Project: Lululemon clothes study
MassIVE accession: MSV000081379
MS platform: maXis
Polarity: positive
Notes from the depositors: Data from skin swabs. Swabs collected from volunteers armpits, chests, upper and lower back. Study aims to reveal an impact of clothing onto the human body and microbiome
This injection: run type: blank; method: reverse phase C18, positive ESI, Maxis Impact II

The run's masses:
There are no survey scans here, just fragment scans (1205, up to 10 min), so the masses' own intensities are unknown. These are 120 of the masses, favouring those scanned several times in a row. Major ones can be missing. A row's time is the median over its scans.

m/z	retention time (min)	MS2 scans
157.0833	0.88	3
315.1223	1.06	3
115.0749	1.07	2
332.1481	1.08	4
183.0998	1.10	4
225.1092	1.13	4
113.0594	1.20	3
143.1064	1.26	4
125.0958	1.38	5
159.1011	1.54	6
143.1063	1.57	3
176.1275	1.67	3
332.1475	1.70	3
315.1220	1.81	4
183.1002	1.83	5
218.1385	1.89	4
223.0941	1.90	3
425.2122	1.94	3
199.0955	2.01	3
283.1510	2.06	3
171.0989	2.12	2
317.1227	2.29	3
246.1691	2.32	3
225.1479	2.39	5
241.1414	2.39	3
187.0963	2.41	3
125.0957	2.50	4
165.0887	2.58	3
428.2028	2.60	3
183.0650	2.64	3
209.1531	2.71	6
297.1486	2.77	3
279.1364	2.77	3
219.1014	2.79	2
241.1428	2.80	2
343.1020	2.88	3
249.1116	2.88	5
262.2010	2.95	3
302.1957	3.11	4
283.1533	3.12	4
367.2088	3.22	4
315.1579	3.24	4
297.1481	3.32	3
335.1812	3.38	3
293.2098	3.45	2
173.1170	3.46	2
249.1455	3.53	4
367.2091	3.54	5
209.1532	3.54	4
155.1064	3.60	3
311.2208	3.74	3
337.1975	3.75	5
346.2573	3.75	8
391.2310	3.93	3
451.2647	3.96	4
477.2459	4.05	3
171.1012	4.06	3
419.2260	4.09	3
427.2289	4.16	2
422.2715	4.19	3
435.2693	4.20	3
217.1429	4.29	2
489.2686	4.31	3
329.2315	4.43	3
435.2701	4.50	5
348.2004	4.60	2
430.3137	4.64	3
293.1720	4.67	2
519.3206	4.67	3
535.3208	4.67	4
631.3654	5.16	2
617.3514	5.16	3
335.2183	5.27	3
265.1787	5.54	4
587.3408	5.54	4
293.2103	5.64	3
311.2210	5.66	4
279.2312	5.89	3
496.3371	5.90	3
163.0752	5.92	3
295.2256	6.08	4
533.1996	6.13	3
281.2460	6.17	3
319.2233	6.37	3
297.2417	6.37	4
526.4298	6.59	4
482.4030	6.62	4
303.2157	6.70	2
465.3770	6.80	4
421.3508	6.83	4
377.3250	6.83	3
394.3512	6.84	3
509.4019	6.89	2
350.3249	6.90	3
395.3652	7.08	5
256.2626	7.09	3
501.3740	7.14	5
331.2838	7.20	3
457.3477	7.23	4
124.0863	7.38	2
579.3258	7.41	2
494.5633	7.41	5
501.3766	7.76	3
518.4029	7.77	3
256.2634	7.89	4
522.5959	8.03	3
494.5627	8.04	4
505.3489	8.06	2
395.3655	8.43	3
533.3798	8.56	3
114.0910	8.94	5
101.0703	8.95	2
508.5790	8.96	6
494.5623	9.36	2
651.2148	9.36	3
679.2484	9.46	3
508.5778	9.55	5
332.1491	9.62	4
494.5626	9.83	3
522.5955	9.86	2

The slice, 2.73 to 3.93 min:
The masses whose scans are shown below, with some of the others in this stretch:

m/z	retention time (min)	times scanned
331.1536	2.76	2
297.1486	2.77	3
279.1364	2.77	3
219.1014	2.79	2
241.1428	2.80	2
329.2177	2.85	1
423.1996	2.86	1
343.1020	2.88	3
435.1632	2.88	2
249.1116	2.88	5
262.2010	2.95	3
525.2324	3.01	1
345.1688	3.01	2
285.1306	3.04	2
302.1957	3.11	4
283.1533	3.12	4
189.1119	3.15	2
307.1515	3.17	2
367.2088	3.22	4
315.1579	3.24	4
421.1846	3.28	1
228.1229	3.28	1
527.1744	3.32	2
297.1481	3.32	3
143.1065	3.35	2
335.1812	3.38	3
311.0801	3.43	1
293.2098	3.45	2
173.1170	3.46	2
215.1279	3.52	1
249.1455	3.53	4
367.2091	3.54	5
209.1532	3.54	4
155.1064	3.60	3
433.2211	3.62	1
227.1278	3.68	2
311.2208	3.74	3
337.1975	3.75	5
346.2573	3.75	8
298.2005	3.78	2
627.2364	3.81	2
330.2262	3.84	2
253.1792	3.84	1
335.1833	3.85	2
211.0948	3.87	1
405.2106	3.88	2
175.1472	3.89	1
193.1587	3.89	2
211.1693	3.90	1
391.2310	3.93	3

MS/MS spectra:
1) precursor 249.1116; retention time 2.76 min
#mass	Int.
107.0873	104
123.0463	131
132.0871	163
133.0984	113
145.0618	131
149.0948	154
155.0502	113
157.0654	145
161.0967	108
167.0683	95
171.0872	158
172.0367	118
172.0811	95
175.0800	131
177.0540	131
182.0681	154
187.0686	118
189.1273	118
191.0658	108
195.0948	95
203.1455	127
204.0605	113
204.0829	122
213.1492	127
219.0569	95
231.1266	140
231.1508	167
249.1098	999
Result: Best ion formula, uncertain: C14H17O4+. A better scan would help confirm this.

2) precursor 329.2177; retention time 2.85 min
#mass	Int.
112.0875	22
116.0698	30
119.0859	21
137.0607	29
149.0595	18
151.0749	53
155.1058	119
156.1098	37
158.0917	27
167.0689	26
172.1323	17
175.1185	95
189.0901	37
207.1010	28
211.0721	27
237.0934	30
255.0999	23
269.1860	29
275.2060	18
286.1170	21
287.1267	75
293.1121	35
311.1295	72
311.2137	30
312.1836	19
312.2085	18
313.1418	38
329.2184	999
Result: Likely formula C15H28N4O4 ([M+H]+, ion C15H29N4O4+).
Peak assignments:
- 112.0875 = C5H10N3+
- 116.0698 = C5H10NO2+
- 119.0859 = C9H11+
- 137.0607 = C8H9O2+
- 149.0595 = C9H9O2+
- 151.0749 = C9H11O2+
- 155.1058 = C9H15O2+
- 158.0917 = C6H12N3O2+
- 172.1323 = C9H18NO2+
- 175.1185 = C6H15N4O2+
- 189.0901 = C12H13O2+
- 207.1010 = C12H15O3+
- 269.1860 = C14H25N2O3+ (CH4N2O lost)
- 275.2060 = C12H27N4O3+ (C3H2O lost)
- 329.2184 = C15H29N4O4+ (precursor)

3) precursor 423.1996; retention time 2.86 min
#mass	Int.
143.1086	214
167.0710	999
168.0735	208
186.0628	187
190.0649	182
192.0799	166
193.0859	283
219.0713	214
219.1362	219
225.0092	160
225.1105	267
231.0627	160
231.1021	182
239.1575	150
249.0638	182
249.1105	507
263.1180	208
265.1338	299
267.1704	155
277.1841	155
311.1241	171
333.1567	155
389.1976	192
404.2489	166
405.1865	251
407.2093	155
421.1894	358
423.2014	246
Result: Best ion formula, uncertain: C22H31O8+. A better scan would help confirm this.

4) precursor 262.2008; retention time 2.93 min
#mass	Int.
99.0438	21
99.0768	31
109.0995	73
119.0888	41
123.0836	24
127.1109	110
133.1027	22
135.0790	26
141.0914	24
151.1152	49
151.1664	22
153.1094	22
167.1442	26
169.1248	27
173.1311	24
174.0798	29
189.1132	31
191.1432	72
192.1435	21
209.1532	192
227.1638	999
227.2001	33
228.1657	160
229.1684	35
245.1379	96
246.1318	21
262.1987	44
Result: Likely formula C13H24O4 ([M+NH4]+, ion C13H28NO4+).
Peak assignments:
- 109.0995 = C8H13+
- 127.1109 = C8H15O+
- 191.1432 = C13H19O+
- 209.1532 = C13H21O2+ (2 H2O + NH3 lost)
- 227.1638 = C13H23O3+ (H2O + NH3 lost)
- 262.1987 = C13H28NO4+ (precursor)

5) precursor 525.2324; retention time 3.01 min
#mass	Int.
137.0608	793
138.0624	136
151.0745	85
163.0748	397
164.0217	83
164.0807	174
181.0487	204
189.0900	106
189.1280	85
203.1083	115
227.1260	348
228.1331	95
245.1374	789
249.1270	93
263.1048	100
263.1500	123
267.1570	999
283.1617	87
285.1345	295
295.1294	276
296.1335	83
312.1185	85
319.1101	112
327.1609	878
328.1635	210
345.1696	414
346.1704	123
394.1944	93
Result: Likely formula C26H36O11 ([M+H]+, ion C26H37O11+).
Chance of each structure for C26H36O11 [M+H]+:
- Secoisolariciresinol monoglucoside, COc1cc(CC(CO)C(COC2OC(CO)C(O)C(O)C2O)Cc2ccc(O)c(OC)c2)ccc1O 27%
- something else 73%
Peak assignments:
- 137.0608 = C8H9O2+
- 151.0745 = C9H11O2+
- 163.0748 = C10H11O2+
- 181.0487 = C9H9O4+
- 189.0900 = C12H13O2+
- 189.1280 = C13H17O+
- 203.1083 = C13H15O2+
- 227.1260 = C12H19O4+
- 245.1374 = C12H21O5+
- 249.1270 = C18H17O+
- 263.1048 = C18H15O2+
- 263.1500 = C12H23O6+
- 267.1570 = C15H23O4+
- 285.1345 = C14H21O6+
- 327.1609 = C20H23O4+
- 345.1696 = C20H25O5+

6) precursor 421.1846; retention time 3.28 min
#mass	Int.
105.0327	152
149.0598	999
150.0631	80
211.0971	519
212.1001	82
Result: Composition C22H29O8+; not identified further.
Peak assignments:
- 105.0327 = C7H5O+
- 149.0598 = C9H9O2+
- 211.0971 = C11H15O4+

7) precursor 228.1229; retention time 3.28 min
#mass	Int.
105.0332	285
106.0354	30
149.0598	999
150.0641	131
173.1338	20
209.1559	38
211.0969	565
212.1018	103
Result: Likely 2-(2-Hydroxyethoxy)ethyl benzoate, O=C(OCCOCCO)c1ccccc1 (C11H14O4, [M+NH4]+). A better scan would help confirm this.
Chance of each structure for C11H14O4 [M+NH4]+:
- 2-(2-Hydroxyethoxy)ethyl benzoate, O=C(OCCOCCO)c1ccccc1 71%
- something else 29%
Peak assignments:
- 105.0332 = C7H5O+ benzoyl
- 149.0598 = C9H9O2+
- 211.0969 = C11H15O4+ (NH3 lost)

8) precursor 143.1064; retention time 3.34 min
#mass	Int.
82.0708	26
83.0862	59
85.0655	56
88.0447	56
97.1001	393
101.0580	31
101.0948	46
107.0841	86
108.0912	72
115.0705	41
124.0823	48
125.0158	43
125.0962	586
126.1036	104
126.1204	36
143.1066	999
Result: Composition C8H15O2+; not identified further.
Peak assignments:
- 83.0862 = C6H11+ (C2H4O2 lost)
- 85.0655 = C5H9O+ (C3H6O lost)
- 97.1001 = C7H13+ (CH2O2 lost)
- 101.0580 = C5H9O2+ (C3H6 lost)
- 101.0948 = C6H13O+ (C2H2O lost)
- 107.0841 = C8H11+ (2 H2O lost)
- 125.0962 = C8H13O+ (H2O lost)
- 143.1066 = C8H15O2+ (precursor)

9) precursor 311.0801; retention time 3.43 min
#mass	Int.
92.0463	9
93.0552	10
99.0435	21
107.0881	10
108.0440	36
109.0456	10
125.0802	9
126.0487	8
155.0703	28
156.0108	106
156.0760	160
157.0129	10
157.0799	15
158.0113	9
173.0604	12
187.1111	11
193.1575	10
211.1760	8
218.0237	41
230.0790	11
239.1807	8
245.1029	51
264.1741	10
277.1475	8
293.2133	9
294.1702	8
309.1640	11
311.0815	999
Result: Formula C12H14N4O4S, ion [M+H]+. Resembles Sulfadimethoxine (COc1cc(NS(=O)(=O)c2ccc(N)cc2)nc(OC)n1) but not peak for peak; possibly an isomer. Could also be Sulfadoxine (COc1ncnc(NS(=O)(=O)c2ccc(N)cc2)c1OC).
Peak assignments:
- 93.0552 = C3H9O3+
- 108.0440 = C6H6NO+
- 155.0703 = C8H11O3+
- 156.0108 = C6H6NO2S+
- 156.0760 = C6H10N3O2+
- 218.0237 = C6H8N3O4S+ (C6H7N lost)
- 245.1029 = C12H13N4O2+ (H2O2S lost)
- 311.0815 = C12H15N4O4S+ (precursor)

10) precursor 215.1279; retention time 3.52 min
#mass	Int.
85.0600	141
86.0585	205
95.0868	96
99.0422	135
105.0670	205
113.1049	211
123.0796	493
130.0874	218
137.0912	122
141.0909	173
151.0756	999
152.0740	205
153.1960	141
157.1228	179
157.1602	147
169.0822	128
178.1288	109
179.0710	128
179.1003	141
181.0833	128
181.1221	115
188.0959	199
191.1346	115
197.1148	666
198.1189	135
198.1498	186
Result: Best ion formula, uncertain: C11H19O4+.

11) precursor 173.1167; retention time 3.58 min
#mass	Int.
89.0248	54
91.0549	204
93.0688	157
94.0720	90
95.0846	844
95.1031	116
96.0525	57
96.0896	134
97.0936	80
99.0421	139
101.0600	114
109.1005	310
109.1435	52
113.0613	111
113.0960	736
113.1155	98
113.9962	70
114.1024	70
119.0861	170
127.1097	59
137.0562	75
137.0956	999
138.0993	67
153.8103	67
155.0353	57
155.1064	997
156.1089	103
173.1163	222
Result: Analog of gamma-Decalactone (CCCCCCC1CCC(=O)O1); mass difference +1.9793, +O -CH2. Formula C9H16O3, [M+H]+. Treat the relationship as a lead only.
Peak assignments:
- 93.0688 = C7H9+
- 95.0846 = C7H11+ (C2H6O3 lost)
- 101.0600 = C5H9O2+ (C4H8O lost)
- 109.1005 = C8H13+ (CH2O2 + H2O lost)
- 113.0960 = C7H13O+ (C2H4O2 lost)
- 137.0956 = C9H13O+ (2 H2O lost)
- 155.1064 = C9H15O2+ (H2O lost)
- 173.1163 = C9H17O3+ (precursor)

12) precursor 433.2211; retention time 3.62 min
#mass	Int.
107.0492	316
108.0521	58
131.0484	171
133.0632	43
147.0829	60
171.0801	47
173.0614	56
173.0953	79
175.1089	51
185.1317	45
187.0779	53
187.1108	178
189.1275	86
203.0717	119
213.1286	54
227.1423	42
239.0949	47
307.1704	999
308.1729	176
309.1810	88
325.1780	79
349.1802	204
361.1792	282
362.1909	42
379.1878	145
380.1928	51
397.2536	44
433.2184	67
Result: Likely formula C24H32O7 ([M+H]+, ion C24H33O7+).
Peak assignments:
- 107.0492 = C7H7O+
- 131.0484 = C9H7O+
- 133.0632 = C9H9O+
- 171.0801 = C12H11O+
- 173.0614 = C11H9O2+
- 173.0953 = C12H13O+
- 185.1317 = C14H17+
- 187.1108 = C13H15O+
- 189.1275 = C13H17O+
- 203.0717 = C12H11O3+
- 213.1286 = C15H17O+
- 227.1423 = C16H19O+
- 307.1704 = C21H23O2+
- 325.1780 = C21H25O3+
- 349.1802 = C23H25O3+
- 361.1792 = C24H25O3+
- 379.1878 = C24H27O4+ (3 H2O lost)
- 433.2184 = C24H33O7+ (precursor)

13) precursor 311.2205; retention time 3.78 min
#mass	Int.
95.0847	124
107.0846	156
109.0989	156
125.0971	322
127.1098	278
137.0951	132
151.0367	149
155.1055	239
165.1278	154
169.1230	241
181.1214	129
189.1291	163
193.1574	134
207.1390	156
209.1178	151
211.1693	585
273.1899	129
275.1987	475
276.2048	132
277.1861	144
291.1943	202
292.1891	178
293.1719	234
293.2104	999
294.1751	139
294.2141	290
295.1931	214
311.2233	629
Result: Best ion formula, uncertain: C18H31O4+.
Peak assignments:
- 95.0847 = C7H11+
- 107.0846 = C8H11+
- 125.0971 = C8H13O+
- 137.0951 = C9H13O+
- 155.1055 = C9H15O2+
- 165.1278 = C11H17O+
- 169.1230 = C10H17O2+
- 181.1214 = C11H17O2+
- 193.1574 = C13H21O+
- 207.1390 = C13H19O2+
- 209.1178 = C12H17O3+
- 211.1693 = C13H23O2+
- 275.1987 = C18H27O2+ (2 H2O lost)
- 293.2104 = C18H29O3+ (H2O lost)
- 295.1931 = C17H27O4+ (CH4 lost)
- 311.2233 = C18H31O4+ (precursor)

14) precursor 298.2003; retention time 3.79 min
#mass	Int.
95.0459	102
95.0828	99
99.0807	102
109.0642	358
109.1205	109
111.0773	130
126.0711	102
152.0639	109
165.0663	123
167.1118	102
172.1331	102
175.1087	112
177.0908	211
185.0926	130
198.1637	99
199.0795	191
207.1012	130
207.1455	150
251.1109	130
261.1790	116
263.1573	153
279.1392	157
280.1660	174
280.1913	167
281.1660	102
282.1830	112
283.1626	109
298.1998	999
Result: Best ion formula, uncertain: C16H28NO4+.

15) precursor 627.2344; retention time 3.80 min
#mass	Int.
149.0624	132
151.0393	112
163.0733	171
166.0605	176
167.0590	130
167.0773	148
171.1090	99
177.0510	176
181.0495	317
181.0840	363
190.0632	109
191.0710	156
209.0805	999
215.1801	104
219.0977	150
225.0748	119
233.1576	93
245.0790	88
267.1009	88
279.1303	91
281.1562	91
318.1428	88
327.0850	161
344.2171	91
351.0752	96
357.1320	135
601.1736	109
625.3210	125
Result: Level 4: C33H33F3N2O7 | [M+H]+.
Peak assignments:
- 149.0624 = C6H10FO3+
- 167.0773 = C6H10F3N2+
- 171.1090 = C6H14F3N2+

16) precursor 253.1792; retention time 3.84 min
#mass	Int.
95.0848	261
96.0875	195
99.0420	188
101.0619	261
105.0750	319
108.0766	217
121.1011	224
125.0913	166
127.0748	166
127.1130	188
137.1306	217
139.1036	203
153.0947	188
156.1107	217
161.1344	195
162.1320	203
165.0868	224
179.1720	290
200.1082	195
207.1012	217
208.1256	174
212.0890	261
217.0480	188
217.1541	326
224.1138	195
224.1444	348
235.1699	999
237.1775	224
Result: Best ion formula, uncertain: C15H25O3+. Much of the strong signal is not assigned to this ion.

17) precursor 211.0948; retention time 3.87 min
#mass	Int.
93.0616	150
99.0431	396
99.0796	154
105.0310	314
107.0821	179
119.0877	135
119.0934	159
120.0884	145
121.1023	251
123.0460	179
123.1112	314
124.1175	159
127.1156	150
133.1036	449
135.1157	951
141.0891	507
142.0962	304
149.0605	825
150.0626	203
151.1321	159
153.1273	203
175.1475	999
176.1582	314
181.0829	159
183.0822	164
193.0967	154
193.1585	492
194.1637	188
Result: Best ion formula, uncertain: C11H15O4+. A better scan would help confirm this. Much of the strong signal is not assigned to this ion.

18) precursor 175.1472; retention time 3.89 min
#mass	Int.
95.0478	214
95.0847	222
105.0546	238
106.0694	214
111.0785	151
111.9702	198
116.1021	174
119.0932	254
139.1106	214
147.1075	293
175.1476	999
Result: Best ion formula, uncertain: C13H19+. Possibly formed in the source. Much of the strong signal is not assigned to this ion.

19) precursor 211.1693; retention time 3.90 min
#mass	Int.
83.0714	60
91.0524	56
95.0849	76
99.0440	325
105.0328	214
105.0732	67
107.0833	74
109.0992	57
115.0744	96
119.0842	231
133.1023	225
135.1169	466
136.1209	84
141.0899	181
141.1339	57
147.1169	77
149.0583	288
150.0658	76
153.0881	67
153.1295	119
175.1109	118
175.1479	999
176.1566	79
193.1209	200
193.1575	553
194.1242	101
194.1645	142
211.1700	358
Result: Composition C13H23O2+; not identified further.
Peak assignments:
- 91.0524 = C7H7+
- 95.0849 = C7H11+
- 99.0440 = C5H7O2+
- 115.0744 = C6H11O2+ (C7H12 lost)
- 133.1023 = C10H13+
- 135.1169 = C10H15+ (C3H8O2 lost)
- 141.0899 = C8H13O2+ (C5H10 lost)
- 147.1169 = C11H15+
- 175.1479 = C13H19+ (2 H2O lost)
- 193.1575 = C13H21O+ (H2O lost)
- 211.1700 = C13H23O2+ (precursor)

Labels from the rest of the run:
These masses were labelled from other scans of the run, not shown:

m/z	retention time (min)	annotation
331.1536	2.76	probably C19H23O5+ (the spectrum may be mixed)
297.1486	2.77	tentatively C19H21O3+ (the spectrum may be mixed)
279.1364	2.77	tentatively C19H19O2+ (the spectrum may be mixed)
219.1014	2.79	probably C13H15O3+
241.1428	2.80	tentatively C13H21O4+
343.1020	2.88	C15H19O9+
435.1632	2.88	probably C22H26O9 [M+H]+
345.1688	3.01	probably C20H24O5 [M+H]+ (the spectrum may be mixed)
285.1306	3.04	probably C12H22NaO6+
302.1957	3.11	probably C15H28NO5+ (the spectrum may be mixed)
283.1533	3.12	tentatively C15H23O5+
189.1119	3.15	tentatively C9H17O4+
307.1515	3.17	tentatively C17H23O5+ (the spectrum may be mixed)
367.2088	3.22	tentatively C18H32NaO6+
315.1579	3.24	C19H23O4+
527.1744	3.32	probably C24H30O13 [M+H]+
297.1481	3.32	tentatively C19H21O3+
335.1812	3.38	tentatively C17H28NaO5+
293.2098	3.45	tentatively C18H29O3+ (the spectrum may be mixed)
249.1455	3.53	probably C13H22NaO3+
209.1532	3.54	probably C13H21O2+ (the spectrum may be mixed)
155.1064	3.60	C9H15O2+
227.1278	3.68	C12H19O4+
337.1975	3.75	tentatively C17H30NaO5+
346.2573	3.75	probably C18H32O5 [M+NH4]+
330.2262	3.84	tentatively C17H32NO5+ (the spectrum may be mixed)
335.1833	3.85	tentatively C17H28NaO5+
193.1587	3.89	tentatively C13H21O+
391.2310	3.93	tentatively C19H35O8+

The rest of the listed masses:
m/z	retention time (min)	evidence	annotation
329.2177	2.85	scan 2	probably C15H28N4O4 [M+H]+
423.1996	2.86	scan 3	tentatively C22H31O8+
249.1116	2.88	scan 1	tentatively C14H17O4+
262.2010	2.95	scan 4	probably C13H24O4 [M+NH4]+
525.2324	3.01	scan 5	probably C26H36O11 [M+H]+
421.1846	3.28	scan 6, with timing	probably [2M+H]+ of the molecule that gives 228.1229 (likely 2-(2-Hydroxyethoxy)ethyl benzoate), usually a lab contaminant
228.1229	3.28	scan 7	likely 2-(2-Hydroxyethoxy)ethyl benzoate, C11H14O4 [M+NH4]+, usually a lab contaminant
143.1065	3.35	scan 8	C8H15O2+
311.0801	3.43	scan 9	tentatively Sulfadimethoxine or an isomer, C12H14N4O4S [M+H]+, often an added standard
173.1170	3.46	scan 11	probably C9H16O3 [M+H]+
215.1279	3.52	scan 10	tentatively C11H19O4+
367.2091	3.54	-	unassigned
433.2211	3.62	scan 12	probably C24H32O7 [M+H]+
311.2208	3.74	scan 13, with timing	probably [M+H-H2O]+ of the molecule that gives 346.2573 (C18H32O5)
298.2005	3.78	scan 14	tentatively C16H28NO4+
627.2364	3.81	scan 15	probably C33H33F3N2O7 [M+H]+
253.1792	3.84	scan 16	tentatively C15H25O3+ (the spectrum may be mixed)
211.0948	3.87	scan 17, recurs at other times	tentatively C11H15O4+ (the spectrum may be mixed) (perhaps background, or a peak's tail)
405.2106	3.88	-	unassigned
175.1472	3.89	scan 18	tentatively C13H19+ (the spectrum may be mixed)
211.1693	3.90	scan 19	C13H23O2+

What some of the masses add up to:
- At 3.28 min, 2 masses probably come from one molecule, likely 2-(2-Hydroxyethoxy)ethyl benzoate (C11H14O4), usually a lab contaminant: 228.1229 [M+NH4]+ and 421.1846 [2M+H]+.
- At 3.75 min, 2 masses probably come from one molecule, C18H32O5: 346.2573 [M+NH4]+ and 311.2208 [M+H-H2O]+.